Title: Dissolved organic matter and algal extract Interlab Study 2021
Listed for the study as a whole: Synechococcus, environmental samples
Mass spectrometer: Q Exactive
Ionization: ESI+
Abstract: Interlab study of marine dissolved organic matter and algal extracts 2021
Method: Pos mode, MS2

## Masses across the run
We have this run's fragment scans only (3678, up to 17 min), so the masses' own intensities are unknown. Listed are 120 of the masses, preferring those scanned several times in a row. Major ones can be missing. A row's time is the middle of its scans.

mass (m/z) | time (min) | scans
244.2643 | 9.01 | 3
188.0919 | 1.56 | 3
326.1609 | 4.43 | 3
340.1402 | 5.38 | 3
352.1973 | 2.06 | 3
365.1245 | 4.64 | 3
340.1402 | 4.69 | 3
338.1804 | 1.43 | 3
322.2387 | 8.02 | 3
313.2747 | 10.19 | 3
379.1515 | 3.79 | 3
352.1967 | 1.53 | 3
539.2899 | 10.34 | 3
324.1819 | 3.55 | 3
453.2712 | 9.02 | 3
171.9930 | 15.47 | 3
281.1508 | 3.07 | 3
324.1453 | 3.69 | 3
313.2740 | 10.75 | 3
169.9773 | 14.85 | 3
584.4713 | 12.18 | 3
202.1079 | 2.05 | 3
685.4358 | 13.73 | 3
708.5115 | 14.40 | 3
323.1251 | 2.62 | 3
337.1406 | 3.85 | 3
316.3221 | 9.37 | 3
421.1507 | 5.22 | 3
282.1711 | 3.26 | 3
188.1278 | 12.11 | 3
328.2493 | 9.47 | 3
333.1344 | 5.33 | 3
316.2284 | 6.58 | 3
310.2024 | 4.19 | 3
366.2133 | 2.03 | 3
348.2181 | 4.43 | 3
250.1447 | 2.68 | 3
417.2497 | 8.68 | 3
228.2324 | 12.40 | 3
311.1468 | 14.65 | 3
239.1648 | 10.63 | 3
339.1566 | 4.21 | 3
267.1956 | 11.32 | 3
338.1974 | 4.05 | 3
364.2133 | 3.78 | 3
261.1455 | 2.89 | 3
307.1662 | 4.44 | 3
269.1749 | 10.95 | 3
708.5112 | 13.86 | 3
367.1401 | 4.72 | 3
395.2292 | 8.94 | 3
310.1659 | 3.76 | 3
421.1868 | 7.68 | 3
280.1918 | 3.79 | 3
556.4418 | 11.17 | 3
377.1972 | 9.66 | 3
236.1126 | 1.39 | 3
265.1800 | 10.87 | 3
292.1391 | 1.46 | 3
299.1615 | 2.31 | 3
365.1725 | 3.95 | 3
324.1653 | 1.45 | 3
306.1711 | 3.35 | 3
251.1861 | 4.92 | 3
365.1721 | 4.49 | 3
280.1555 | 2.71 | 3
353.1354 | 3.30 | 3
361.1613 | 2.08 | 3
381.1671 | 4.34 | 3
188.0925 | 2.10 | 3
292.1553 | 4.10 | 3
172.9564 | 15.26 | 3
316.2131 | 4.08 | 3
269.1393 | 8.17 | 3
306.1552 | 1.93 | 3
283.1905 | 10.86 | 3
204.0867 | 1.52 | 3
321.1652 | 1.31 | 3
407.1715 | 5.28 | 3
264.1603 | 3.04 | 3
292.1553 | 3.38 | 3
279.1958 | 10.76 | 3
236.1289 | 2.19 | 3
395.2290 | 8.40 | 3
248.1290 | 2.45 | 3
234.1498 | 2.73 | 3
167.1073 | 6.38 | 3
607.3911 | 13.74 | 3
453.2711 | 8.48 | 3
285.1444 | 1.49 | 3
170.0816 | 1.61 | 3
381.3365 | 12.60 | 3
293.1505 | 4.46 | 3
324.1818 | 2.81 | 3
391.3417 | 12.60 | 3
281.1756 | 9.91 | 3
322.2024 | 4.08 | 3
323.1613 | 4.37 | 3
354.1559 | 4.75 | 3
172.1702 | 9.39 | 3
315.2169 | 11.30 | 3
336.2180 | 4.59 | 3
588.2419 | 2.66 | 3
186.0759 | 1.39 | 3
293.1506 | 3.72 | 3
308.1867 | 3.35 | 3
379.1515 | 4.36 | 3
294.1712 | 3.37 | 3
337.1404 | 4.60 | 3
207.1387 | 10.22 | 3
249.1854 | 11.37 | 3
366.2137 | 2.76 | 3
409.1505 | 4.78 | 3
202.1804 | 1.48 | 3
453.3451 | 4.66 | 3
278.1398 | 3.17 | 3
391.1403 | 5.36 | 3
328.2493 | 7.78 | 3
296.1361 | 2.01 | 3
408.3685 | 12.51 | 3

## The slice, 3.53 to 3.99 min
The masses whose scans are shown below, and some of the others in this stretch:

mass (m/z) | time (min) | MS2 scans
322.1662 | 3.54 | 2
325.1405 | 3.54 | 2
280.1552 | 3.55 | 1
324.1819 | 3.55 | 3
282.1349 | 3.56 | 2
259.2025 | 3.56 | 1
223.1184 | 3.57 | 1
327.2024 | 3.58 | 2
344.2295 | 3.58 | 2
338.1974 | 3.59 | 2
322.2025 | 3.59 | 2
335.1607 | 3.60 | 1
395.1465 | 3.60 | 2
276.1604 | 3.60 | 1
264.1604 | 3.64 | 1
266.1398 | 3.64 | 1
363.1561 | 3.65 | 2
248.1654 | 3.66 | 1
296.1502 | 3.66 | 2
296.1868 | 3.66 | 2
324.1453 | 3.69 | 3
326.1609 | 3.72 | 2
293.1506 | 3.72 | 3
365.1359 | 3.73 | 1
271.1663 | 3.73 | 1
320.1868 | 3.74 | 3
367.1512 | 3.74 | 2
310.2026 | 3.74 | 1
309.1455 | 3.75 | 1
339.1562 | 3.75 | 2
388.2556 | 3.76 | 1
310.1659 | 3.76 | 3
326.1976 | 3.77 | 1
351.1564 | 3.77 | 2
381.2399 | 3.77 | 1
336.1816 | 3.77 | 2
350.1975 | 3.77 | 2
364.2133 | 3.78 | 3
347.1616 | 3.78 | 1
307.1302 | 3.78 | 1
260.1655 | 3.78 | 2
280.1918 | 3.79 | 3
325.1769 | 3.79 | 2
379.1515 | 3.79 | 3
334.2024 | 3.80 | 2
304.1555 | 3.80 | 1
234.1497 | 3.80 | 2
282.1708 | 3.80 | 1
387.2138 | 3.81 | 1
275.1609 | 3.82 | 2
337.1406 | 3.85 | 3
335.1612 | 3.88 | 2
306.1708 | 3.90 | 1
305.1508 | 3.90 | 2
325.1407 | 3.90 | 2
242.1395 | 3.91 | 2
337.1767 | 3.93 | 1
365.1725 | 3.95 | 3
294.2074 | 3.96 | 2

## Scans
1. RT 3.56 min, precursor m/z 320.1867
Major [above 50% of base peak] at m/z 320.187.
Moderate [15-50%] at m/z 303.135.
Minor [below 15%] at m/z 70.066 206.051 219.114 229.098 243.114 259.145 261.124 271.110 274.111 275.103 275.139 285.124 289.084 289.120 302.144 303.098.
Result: Likely metal adduct ion. Confidence 0.52.

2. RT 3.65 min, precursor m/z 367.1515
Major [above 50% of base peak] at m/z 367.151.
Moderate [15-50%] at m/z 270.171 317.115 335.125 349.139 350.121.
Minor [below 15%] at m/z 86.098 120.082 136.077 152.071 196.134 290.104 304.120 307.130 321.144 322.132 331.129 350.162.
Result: Best ion formula, uncertain: C17H23N2O7+. A better scan would help confirm this. Confidence 0.83.
Assigned peaks:
  367.151 = C17H23N2O7+ precursor
  349.139 = C17H21N2O6+ (H2O lost)
  335.125 = C16H19N2O6+ (CH4O lost)
  331.129 = C17H19N2O5+ (2 H2O lost)
  322.132 = C16H20NO6+ (CH3NO lost)
  321.144 = C16H21N2O5+ (CH2O2 lost)
  317.115 = C16H17N2O5+
  307.130 = C15H19N2O5+ (C2H4O2 lost)
  304.120 = C16H18NO5+ (CH5NO2 lost)
  290.104 = C15H16NO5+ (C2H7NO2 lost)
  196.134 = C11H18NO2+ (C6H5NO5 lost)
  152.071 = C8H10NO2+
  136.077 = C8H10NO+
  120.082 = C8H10N+
  86.098 = C5H12N+

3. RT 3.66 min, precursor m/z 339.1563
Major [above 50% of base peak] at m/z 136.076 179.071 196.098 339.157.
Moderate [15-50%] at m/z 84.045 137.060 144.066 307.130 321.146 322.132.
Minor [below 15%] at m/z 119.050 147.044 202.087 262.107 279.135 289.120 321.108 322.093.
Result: Composition C16H23N2O6+; not identified further. Confidence 1.00.
Assigned peaks:
  339.157 = C16H23N2O6+ precursor
  321.146 = C16H21N2O5+ (H2O lost)
  307.130 = C15H19N2O5+ (CH4O lost)
  289.120 = C15H17N2O4+
  279.135 = C14H19N2O4+ (C2H4O2 lost)
  202.087 = C12H12NO2+ (C4H11NO4 lost)
  196.098 = C10H14NO3+ (C6H9NO3 lost)
  179.071 = C10H11O3+ (C6H12N2O3 lost)
  147.044 = C9H7O2+ (C7H16N2O4 lost)
  144.066 = C6H10NO3+ (C10H13NO3 lost)
  137.060 = C8H9O2+
  136.076 = C8H10NO+
  119.050 = C8H7O+
  84.045 = C4H6NO+

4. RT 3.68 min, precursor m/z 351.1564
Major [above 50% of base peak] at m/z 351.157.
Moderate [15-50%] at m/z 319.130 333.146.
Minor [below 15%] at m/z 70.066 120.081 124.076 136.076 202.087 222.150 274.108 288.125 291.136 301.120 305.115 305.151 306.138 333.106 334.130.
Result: Likely formula C17H22N2O6 ([M+H]+, ion C17H23N2O6+). Confidence 0.83.
Assigned peaks:
  351.157 = C17H23N2O6+ precursor
  334.130 = C17H20NO6+ (NH3 lost)
  333.146 = C17H21N2O5+ (H2O lost)
  319.130 = C16H19N2O5+ (CH4O lost)
  305.151 = C16H21N2O4+ (CH2O2 lost)
  305.115 = C15H17N2O5+ (C2H6O lost)
  301.120 = C16H17N2O4+
  291.136 = C15H19N2O4+ (C2H4O2 lost)
  288.125 = C16H18NO4+ (CH5NO2 lost)
  274.108 = C15H16NO4+ (C2H7NO2 lost)
  222.150 = C13H20NO2+ (C4H3NO4 lost)
  202.087 = C12H12NO2+ (C5H11NO4 lost)
  136.076 = C8H10NO+
  124.076 = C7H10NO+
  120.081 = C8H10N+
  70.066 = C4H8N+
Chance of each structure for C17H22N2O6 [M+H]+:
  NC1C2C(CC(=O)O)OCC=C3CN4CCC1(C(=O)C(=O)O)C4CC32 (0.19)
  none of these (0.81)

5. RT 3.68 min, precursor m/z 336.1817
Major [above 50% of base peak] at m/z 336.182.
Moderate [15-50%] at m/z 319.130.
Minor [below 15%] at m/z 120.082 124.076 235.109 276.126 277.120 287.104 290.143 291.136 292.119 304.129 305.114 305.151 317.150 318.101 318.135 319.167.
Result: Small ions: 120.082 C8H10N+. Commonly read as 120.082 (phenylalanine immonium), though other structures fit.

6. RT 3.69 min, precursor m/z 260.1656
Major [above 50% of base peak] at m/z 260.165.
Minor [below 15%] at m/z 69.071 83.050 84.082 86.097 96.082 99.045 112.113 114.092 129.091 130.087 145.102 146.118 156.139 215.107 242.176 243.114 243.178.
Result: Best ion formula, uncertain: C16H22NO2+. A better scan would help confirm this. Confidence 0.88.
Assigned peaks:
  260.165 = C16H22NO2+ precursor
  215.107 = C14H15O2+ (C2H7N lost)
  156.139 = C9H18NO+ (C7H4O lost)
  146.118 = C7H16NO2+ (C9H6 lost)
  145.102 = C11H13+ (C5H9NO2 lost)
  130.087 = C6H12NO2+ (C10H10 lost)
  129.091 = C7H13O2+ (C9H9N lost)
  114.092 = C6H12NO+ (C10H10O lost)
  112.113 = C7H14N+ (C9H8O2 lost)
  99.045 = C5H7O2+ (C11H15N lost)
  96.082 = C6H10N+ (C10H12O2 lost)
  86.097 = C5H12N+ (C11H10O2 lost)
  84.082 = C5H10N+ (C11H12O2 lost)
  83.050 = C5H7O+ (C11H15NO lost)
  69.071 = C5H9+ (C11H13NO2 lost)

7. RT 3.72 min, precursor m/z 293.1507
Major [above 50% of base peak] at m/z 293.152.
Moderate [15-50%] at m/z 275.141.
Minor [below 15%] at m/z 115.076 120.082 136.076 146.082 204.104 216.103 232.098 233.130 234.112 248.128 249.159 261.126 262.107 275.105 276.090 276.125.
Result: Composition C15H21N2O4+; not identified further. Confidence 1.00.
Assigned peaks:
  293.152 = C15H21N2O4+ precursor
  276.125 = C15H18NO4+ (NH3 lost)
  275.141 = C15H19N2O3+ (H2O lost)
  262.107 = C14H16NO4+ (CH5N lost)
  261.126 = C14H17N2O3+ (CH4O lost)
  249.159 = C14H21N2O2+ (CO2 lost)
  248.128 = C14H18NO3+ (CH3NO lost)
  234.112 = C13H16NO3+ (C2H5NO lost)
  233.130 = C13H17N2O2+ (C2H4O2 lost)
  232.098 = C13H14NO3+ (C2H7NO lost)
  216.103 = C13H14NO2+ (C2H7NO2 lost)
  204.104 = C12H14NO2+ (C3H7NO2 lost)
  146.082 = C6H12NO3+ (C9H9NO lost)
  136.076 = C8H10NO+ (C7H11NO3 lost)
  120.082 = C8H10N+ (C7H11NO4 lost)
  115.076 = C6H11O2+ (C9H10N2O2 lost)

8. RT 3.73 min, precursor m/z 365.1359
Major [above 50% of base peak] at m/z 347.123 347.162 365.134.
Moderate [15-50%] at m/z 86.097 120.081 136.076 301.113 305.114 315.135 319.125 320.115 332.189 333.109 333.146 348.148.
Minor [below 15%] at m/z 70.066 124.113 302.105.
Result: Mass differences fit CH4O to 333.109, CH3NO to 320.115, C2H4O2 to 305.114. Small ions: 124.113 C8H14N+, 120.081 C8H10N+, 86.097 C5H12N+, 70.066 C4H8N+. Commonly read as 120.081 (phenylalanine immonium), 86.097 (leucine or isoleucine immonium), 70.066 (proline immonium), though other structures fit.

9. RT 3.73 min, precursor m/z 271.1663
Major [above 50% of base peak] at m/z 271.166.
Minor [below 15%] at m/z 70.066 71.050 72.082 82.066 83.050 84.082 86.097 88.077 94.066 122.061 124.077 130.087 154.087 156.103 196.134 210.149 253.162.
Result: Best ion formula, uncertain: C13H23N2O4+. Confidence 0.52.
Assigned peaks:
  271.166 = C13H23N2O4+ precursor
  210.149 = C12H20NO2+ (CH3NO2 lost)
  196.134 = C11H18NO2+ (C2H5NO2 lost)
  156.103 = C8H14NO2+ (C5H9NO2 lost)
  154.087 = C8H12NO2+ (C5H11NO2 lost)
  130.087 = C6H12NO2+ (C7H11NO2 lost)
  124.077 = C7H10NO+ (C6H13NO3 lost)
  122.061 = C7H8NO+ (C6H15NO3 lost)
  94.066 = C6H8N+ (C7H15NO4 lost)
  88.077 = C4H10NO+ (C9H13NO3 lost)
  86.097 = C5H12N+ (C8H11NO4 lost)
  84.082 = C5H10N+ (C8H13NO4 lost)
  83.050 = C5H7O+ (C8H16N2O3 lost)
  82.066 = C5H8N+ (C8H15NO4 lost)
  72.082 = C4H10N+ (C9H13NO4 lost)
  71.050 = C4H7O+
  70.066 = C4H8N+

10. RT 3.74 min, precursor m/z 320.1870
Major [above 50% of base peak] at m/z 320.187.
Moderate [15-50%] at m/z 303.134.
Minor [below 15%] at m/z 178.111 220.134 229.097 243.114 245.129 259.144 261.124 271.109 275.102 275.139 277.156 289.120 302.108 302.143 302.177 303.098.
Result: Mass differences fit H2O to 302.177.

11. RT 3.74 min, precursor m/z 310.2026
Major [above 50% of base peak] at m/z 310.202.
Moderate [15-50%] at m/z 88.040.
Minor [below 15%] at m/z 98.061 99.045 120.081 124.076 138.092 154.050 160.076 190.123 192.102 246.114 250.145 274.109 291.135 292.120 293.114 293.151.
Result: Likely formula C17H27NO4 ([M+H]+, ion C17H28NO4+). Confidence 0.84.
Assigned peaks:
  310.202 = C17H28NO4+ precursor
  250.145 = C14H20NO3+ (C3H8O lost)
  192.102 = C11H14NO2+ (C6H14O2 lost)
  190.123 = C12H16NO+ (C5H12O3 lost)
  160.076 = C10H10NO+
  154.050 = C7H8NO3+ (C10H20O lost)
  138.092 = C8H12NO+ (C9H16O3 lost)
  124.076 = C7H10NO+ (C10H18O3 lost)
  120.081 = C8H10N+ (C9H18O4 lost)
  99.045 = C5H7O2+
  98.061 = C5H8NO+
  88.040 = C3H6NO2+

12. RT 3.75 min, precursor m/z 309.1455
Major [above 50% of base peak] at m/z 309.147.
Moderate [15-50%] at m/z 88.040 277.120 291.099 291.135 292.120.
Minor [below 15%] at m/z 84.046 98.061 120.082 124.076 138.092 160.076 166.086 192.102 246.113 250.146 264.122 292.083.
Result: Composition C15H21N2O5+; not identified further. Confidence 0.99.
Assigned peaks:
  309.147 = C15H21N2O5+ precursor
  292.120 = C15H18NO5+ (NH3 lost)
  291.135 = C15H19N2O4+ (H2O lost)
  277.120 = C14H17N2O4+ (CH4O lost)
  250.146 = C14H20NO3+ (CHNO2 lost)
  246.113 = C14H16NO3+ (CH5NO2 lost)
  192.102 = C11H14NO2+ (C4H7NO3 lost)
  166.086 = C9H12NO2+ (C6H9NO3 lost)
  160.076 = C10H10NO+ (C5H11NO4 lost)
  138.092 = C8H12NO+ (C7H9NO4 lost)
  124.076 = C7H10NO+ (C8H11NO4 lost)
  120.082 = C8H10N+ (C7H11NO5 lost)
  98.061 = C5H8NO+
  88.040 = C3H6NO2+
  84.046 = C4H6NO+

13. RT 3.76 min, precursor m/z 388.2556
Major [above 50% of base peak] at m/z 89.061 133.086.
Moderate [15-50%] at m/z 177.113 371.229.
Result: C16H34O9, seen as [M+NH4]+; assigned to Octaethylene glycol, OCCOCCOCCOCCOCCOCCOCCOCCO. Confidence 0.90.
Assigned peaks:
  371.229 = C16H35O9+ (NH3 lost)
  177.113 = C8H17O4+
  89.061 = C4H9O2+
Chance of each structure for C16H34O9 [M+NH4]+:
  Octaethylene glycol, OCCOCCOCCOCCOCCOCCOCCOCCO (0.90)
  none of these (0.10)

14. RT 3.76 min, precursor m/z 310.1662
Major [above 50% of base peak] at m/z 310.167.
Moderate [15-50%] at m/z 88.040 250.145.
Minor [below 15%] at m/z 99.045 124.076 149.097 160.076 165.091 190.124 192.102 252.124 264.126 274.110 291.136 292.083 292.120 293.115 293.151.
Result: Best ion formula, uncertain: C16H24NO5+. Confidence 0.52.
Assigned peaks:
  310.167 = C16H24NO5+ precursor
  264.126 = C14H18NO4+ (C2H6O lost)
  252.124 = C13H18NO4+ (C3H6O lost)
  250.145 = C14H20NO3+ (C2H4O2 lost)
  192.102 = C11H14NO2+ (C5H10O3 lost)
  190.124 = C12H16NO+ (C4H8O4 lost)
  165.091 = C10H13O2+ (C6H11NO3 lost)
  160.076 = C10H10NO+ (C6H14O4 lost)
  149.097 = C10H13O+ (C6H11NO4 lost)
  124.076 = C7H10NO+ (C9H14O4 lost)
  99.045 = C5H7O2+
  88.040 = C3H6NO2+

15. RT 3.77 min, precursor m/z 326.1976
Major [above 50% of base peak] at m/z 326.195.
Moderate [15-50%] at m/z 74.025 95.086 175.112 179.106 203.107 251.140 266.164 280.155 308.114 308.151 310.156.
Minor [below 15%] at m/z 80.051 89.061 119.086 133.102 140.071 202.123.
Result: Best ion formula, uncertain: C17H28NO5+. A better scan would help confirm this.

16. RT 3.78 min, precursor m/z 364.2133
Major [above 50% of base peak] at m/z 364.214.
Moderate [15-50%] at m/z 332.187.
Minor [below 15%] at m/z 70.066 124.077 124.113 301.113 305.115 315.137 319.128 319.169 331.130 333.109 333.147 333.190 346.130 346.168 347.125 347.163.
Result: Best ion formula, uncertain: C20H30NO5+. A better scan would help confirm this.

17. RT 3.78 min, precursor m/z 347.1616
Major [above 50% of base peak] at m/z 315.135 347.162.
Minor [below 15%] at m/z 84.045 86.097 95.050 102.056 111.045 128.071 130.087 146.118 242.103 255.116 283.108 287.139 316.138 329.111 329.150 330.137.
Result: Composition C18H23N2O5+; not identified further. Confidence 0.99.
Assigned peaks:
  347.162 = C18H23N2O5+ precursor
  329.150 = C18H21N2O4+ (H2O lost)
  315.135 = C17H19N2O4+ (CH4O lost)
  287.139 = C16H19N2O3+ (C2H4O2 lost)
  283.108 = C16H15N2O3+
  242.103 = C11H16NO5+ (C7H7N lost)
  146.118 = C7H16NO2+
  130.087 = C6H12NO2+
  128.071 = C6H10NO2+
  111.045 = C6H7O2+
  102.056 = C4H8NO2+
  95.050 = C6H7O+
  86.097 = C5H12N+
  84.045 = C4H6NO+

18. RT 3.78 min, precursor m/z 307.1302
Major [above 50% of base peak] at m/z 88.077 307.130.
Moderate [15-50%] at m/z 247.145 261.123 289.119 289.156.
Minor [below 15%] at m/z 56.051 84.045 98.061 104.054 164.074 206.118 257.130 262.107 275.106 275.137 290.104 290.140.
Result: Composition C15H19N2O5+; not identified further. Confidence 0.99.
Assigned peaks:
  307.130 = C15H19N2O5+ precursor
  290.104 = C15H16NO5+ (NH3 lost)
  289.119 = C15H17N2O4+ (H2O lost)
  261.123 = C14H17N2O3+ (CH2O2 lost)
  206.118 = C12H16NO2+ (C3H3NO3 lost)
  98.061 = C5H8NO+
  88.077 = C4H10NO+
  84.045 = C4H6NO+
  56.051 = C3H6N+

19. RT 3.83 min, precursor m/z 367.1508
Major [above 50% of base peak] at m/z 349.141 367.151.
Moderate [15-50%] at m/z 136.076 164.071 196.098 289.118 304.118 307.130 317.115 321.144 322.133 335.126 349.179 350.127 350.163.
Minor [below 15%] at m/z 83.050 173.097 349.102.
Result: Composition C17H23N2O7+; not identified further. Confidence 0.97.
Assigned peaks:
  367.151 = C17H23N2O7+ precursor
  350.127 = C17H20NO7+ (NH3 lost)
  349.141 = C17H21N2O6+ (H2O lost)
  335.126 = C16H19N2O6+ (CH4O lost)
  321.144 = C16H21N2O5+ (CH2O2 lost)
  317.115 = C16H17N2O5+
  307.130 = C15H19N2O5+ (C2H4O2 lost)
  304.118 = C16H18NO5+ (CH5NO2 lost)
  289.118 = C15H17N2O4+ (C2H6O3 lost)
  196.098 = C10H14NO3+ (C7H9NO4 lost)
  173.097 = C12H13O+ (C5H10N2O6 lost)
  164.071 = C9H10NO2+
  136.076 = C8H10NO+
  83.050 = C5H7O+

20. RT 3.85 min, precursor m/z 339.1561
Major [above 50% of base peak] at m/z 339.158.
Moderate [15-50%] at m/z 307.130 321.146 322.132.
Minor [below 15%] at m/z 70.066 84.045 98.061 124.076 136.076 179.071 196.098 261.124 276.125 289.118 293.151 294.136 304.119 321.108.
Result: Likely formula C16H22N2O6 ([M+H]+, ion C16H23N2O6+). Confidence 0.94.
Assigned peaks:
  339.158 = C16H23N2O6+ precursor
  322.132 = C16H20NO6+ (NH3 lost)
  321.146 = C16H21N2O5+ (H2O lost)
  307.130 = C15H19N2O5+ (CH4O lost)
  304.119 = C16H18NO5+ (H2O + NH3 lost)
  294.136 = C15H20NO5+ (CH3NO lost)
  293.151 = C15H21N2O4+ (CH2O2 lost)
  289.118 = C15H17N2O4+
  276.125 = C15H18NO4+ (CH5NO2 lost)
  261.124 = C14H17N2O3+ (C2H6O3 lost)
  196.098 = C10H14NO3+ (C6H9NO3 lost)
  179.071 = C10H11O3+ (C6H12N2O3 lost)
  136.076 = C8H10NO+
  124.076 = C7H10NO+
  98.061 = C5H8NO+
  84.045 = C4H6NO+
  70.066 = C4H8N+

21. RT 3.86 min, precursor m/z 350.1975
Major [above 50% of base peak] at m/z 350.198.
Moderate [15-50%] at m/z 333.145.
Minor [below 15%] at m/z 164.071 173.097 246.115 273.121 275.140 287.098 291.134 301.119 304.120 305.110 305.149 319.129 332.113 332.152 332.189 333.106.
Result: Best ion formula, uncertain: C19H28NO5+. A better scan would help confirm this.

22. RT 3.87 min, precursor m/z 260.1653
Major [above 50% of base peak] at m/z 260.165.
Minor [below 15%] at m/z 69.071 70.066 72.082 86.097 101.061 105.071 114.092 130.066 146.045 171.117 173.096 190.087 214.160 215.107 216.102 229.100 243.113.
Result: Composition C16H22NO2+; not identified further. Confidence 0.99.
Assigned peaks:
  260.165 = C16H22NO2+ precursor
  216.102 = C13H14NO2+ (C3H8 lost)
  215.107 = C14H15O2+ (C2H7N lost)
  214.160 = C15H20N+ (CH2O2 lost)
  190.087 = C11H12NO2+ (C5H10 lost)
  171.117 = C13H15+ (C3H7NO2 lost)
  130.066 = C9H8N+ (C7H14O2 lost)
  114.092 = C6H12NO+ (C10H10O lost)
  105.071 = C8H9+ (C8H13NO2 lost)
  101.061 = C5H9O2+ (C11H13N lost)
  86.097 = C5H12N+ (C11H10O2 lost)
  72.082 = C4H10N+ (C12H12O2 lost)
  70.066 = C4H8N+ (C12H14O2 lost)
  69.071 = C5H9+ (C11H13NO2 lost)

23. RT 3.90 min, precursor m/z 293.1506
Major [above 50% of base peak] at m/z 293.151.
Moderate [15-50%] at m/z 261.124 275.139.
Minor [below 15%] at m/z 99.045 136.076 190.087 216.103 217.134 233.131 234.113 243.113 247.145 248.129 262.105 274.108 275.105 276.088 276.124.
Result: Composition C15H21N2O4+; not identified further. Confidence 0.99.
Assigned peaks:
  293.151 = C15H21N2O4+ precursor
  276.124 = C15H18NO4+ (NH3 lost)
  275.139 = C15H19N2O3+ (H2O lost)
  261.124 = C14H17N2O3+ (CH4O lost)
  248.129 = C14H18NO3+ (CH3NO lost)
  247.145 = C14H19N2O2+ (CH2O2 lost)
  243.113 = C14H15N2O2+
  234.113 = C13H16NO3+ (C2H5NO lost)
  233.131 = C13H17N2O2+ (C2H4O2 lost)
  217.134 = C13H17N2O+ (C2H4O3 lost)
  216.103 = C13H14NO2+ (C2H7NO2 lost)
  190.087 = C11H12NO2+ (C4H9NO2 lost)
  136.076 = C8H10NO+ (C7H11NO3 lost)
  99.045 = C5H7O2+ (C10H14N2O2 lost)

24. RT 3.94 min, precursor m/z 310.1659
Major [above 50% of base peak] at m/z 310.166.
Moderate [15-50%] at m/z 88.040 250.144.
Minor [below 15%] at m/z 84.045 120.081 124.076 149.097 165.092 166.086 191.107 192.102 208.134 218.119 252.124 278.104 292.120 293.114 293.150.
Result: Composition C16H24NO5+; not identified further. Confidence 1.00.
Assigned peaks:
  310.166 = C16H24NO5+ precursor
  252.124 = C13H18NO4+ (C3H6O lost)
  250.144 = C14H20NO3+ (C2H4O2 lost)
  218.119 = C13H16NO2+ (C3H8O3 lost)
  208.134 = C12H18NO2+ (C4H6O3 lost)
  192.102 = C11H14NO2+ (C5H10O3 lost)
  191.107 = C12H15O2+ (C4H9NO3 lost)
  166.086 = C9H12NO2+ (C7H12O3 lost)
  165.092 = C10H13O2+ (C6H11NO3 lost)
  149.097 = C10H13O+ (C6H11NO4 lost)
  124.076 = C7H10NO+ (C9H14O4 lost)
  120.081 = C8H10N+ (C8H14O5 lost)
  88.040 = C3H6NO2+
  84.045 = C4H6NO+

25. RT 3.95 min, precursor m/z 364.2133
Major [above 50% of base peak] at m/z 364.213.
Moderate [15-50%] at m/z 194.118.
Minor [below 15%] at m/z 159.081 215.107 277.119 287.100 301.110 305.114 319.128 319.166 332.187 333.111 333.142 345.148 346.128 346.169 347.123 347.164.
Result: Best ion formula, uncertain: C20H30NO5+. A better scan would help confirm this.

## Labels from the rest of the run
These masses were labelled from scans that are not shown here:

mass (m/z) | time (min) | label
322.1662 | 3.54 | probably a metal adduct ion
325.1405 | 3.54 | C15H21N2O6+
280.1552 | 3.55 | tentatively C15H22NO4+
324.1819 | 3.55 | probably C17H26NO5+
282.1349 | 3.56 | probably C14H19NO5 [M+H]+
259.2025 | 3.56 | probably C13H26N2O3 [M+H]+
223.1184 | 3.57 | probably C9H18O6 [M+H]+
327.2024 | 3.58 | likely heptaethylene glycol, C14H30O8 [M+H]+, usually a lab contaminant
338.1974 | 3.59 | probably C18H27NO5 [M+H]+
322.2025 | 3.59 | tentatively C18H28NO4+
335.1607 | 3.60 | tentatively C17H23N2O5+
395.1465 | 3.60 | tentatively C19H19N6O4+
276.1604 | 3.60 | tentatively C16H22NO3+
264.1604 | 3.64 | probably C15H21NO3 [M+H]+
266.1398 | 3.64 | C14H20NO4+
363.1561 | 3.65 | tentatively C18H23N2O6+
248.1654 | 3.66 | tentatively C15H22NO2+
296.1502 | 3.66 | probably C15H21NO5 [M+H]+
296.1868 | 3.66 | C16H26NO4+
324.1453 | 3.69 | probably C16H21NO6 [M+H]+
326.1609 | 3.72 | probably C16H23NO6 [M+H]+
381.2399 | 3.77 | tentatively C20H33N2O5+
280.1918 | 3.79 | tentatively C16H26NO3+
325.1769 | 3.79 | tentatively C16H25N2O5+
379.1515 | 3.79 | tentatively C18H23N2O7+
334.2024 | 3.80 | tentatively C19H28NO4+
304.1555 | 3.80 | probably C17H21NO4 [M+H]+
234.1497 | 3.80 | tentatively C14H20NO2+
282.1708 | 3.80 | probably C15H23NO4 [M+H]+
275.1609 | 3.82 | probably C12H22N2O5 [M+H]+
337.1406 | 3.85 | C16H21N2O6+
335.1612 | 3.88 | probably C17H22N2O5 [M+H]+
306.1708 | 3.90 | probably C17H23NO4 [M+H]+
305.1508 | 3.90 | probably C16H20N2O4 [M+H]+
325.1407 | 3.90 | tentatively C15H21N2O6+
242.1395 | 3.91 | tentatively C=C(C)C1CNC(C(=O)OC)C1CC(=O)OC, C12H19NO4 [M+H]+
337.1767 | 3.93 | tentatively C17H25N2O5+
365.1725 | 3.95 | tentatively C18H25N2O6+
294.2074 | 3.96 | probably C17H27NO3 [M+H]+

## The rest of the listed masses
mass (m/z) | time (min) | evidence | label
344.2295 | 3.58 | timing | probably [M+NH4]+ of the molecule that gives 327.2024 (likely heptaethylene glycol), usually a lab contaminant
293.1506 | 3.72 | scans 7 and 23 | C15H21N2O4+
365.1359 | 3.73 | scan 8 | unassigned
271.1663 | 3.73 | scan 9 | tentatively C13H23N2O4+
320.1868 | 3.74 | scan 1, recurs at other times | probably a metal adduct ion (perhaps background, or a peak's tail)
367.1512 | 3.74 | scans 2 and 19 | tentatively C17H23N2O7+
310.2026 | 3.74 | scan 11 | probably C17H27NO4 [M+H]+
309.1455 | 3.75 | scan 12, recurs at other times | C15H21N2O5+ (perhaps background, or a peak's tail)
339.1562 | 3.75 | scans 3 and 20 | probably C16H22N2O6 [M+H]+
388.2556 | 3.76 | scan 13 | Octaethylene glycol, C16H34O9 [M+NH4]+, usually a lab contaminant
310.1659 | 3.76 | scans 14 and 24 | tentatively C16H24NO5+
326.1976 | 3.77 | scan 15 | tentatively C17H28NO5+
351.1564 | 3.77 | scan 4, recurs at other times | probably C17H22N2O6 [M+H]+ (perhaps background, or a peak's tail)
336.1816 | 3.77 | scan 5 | unassigned
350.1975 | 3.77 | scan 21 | tentatively C19H28NO5+
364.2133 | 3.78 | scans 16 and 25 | tentatively C20H30NO5+
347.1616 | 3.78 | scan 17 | C18H23N2O5+
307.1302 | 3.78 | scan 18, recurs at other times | C15H19N2O5+ (perhaps background, or a peak's tail)
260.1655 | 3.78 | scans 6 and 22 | tentatively C16H22NO2+
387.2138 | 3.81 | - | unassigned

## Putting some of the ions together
- At 3.58 min, 2 masses probably come from one molecule, likely heptaethylene glycol (C14H30O8), usually a lab contaminant: 327.2024 [M+H]+ and 344.2295 [M+NH4]+.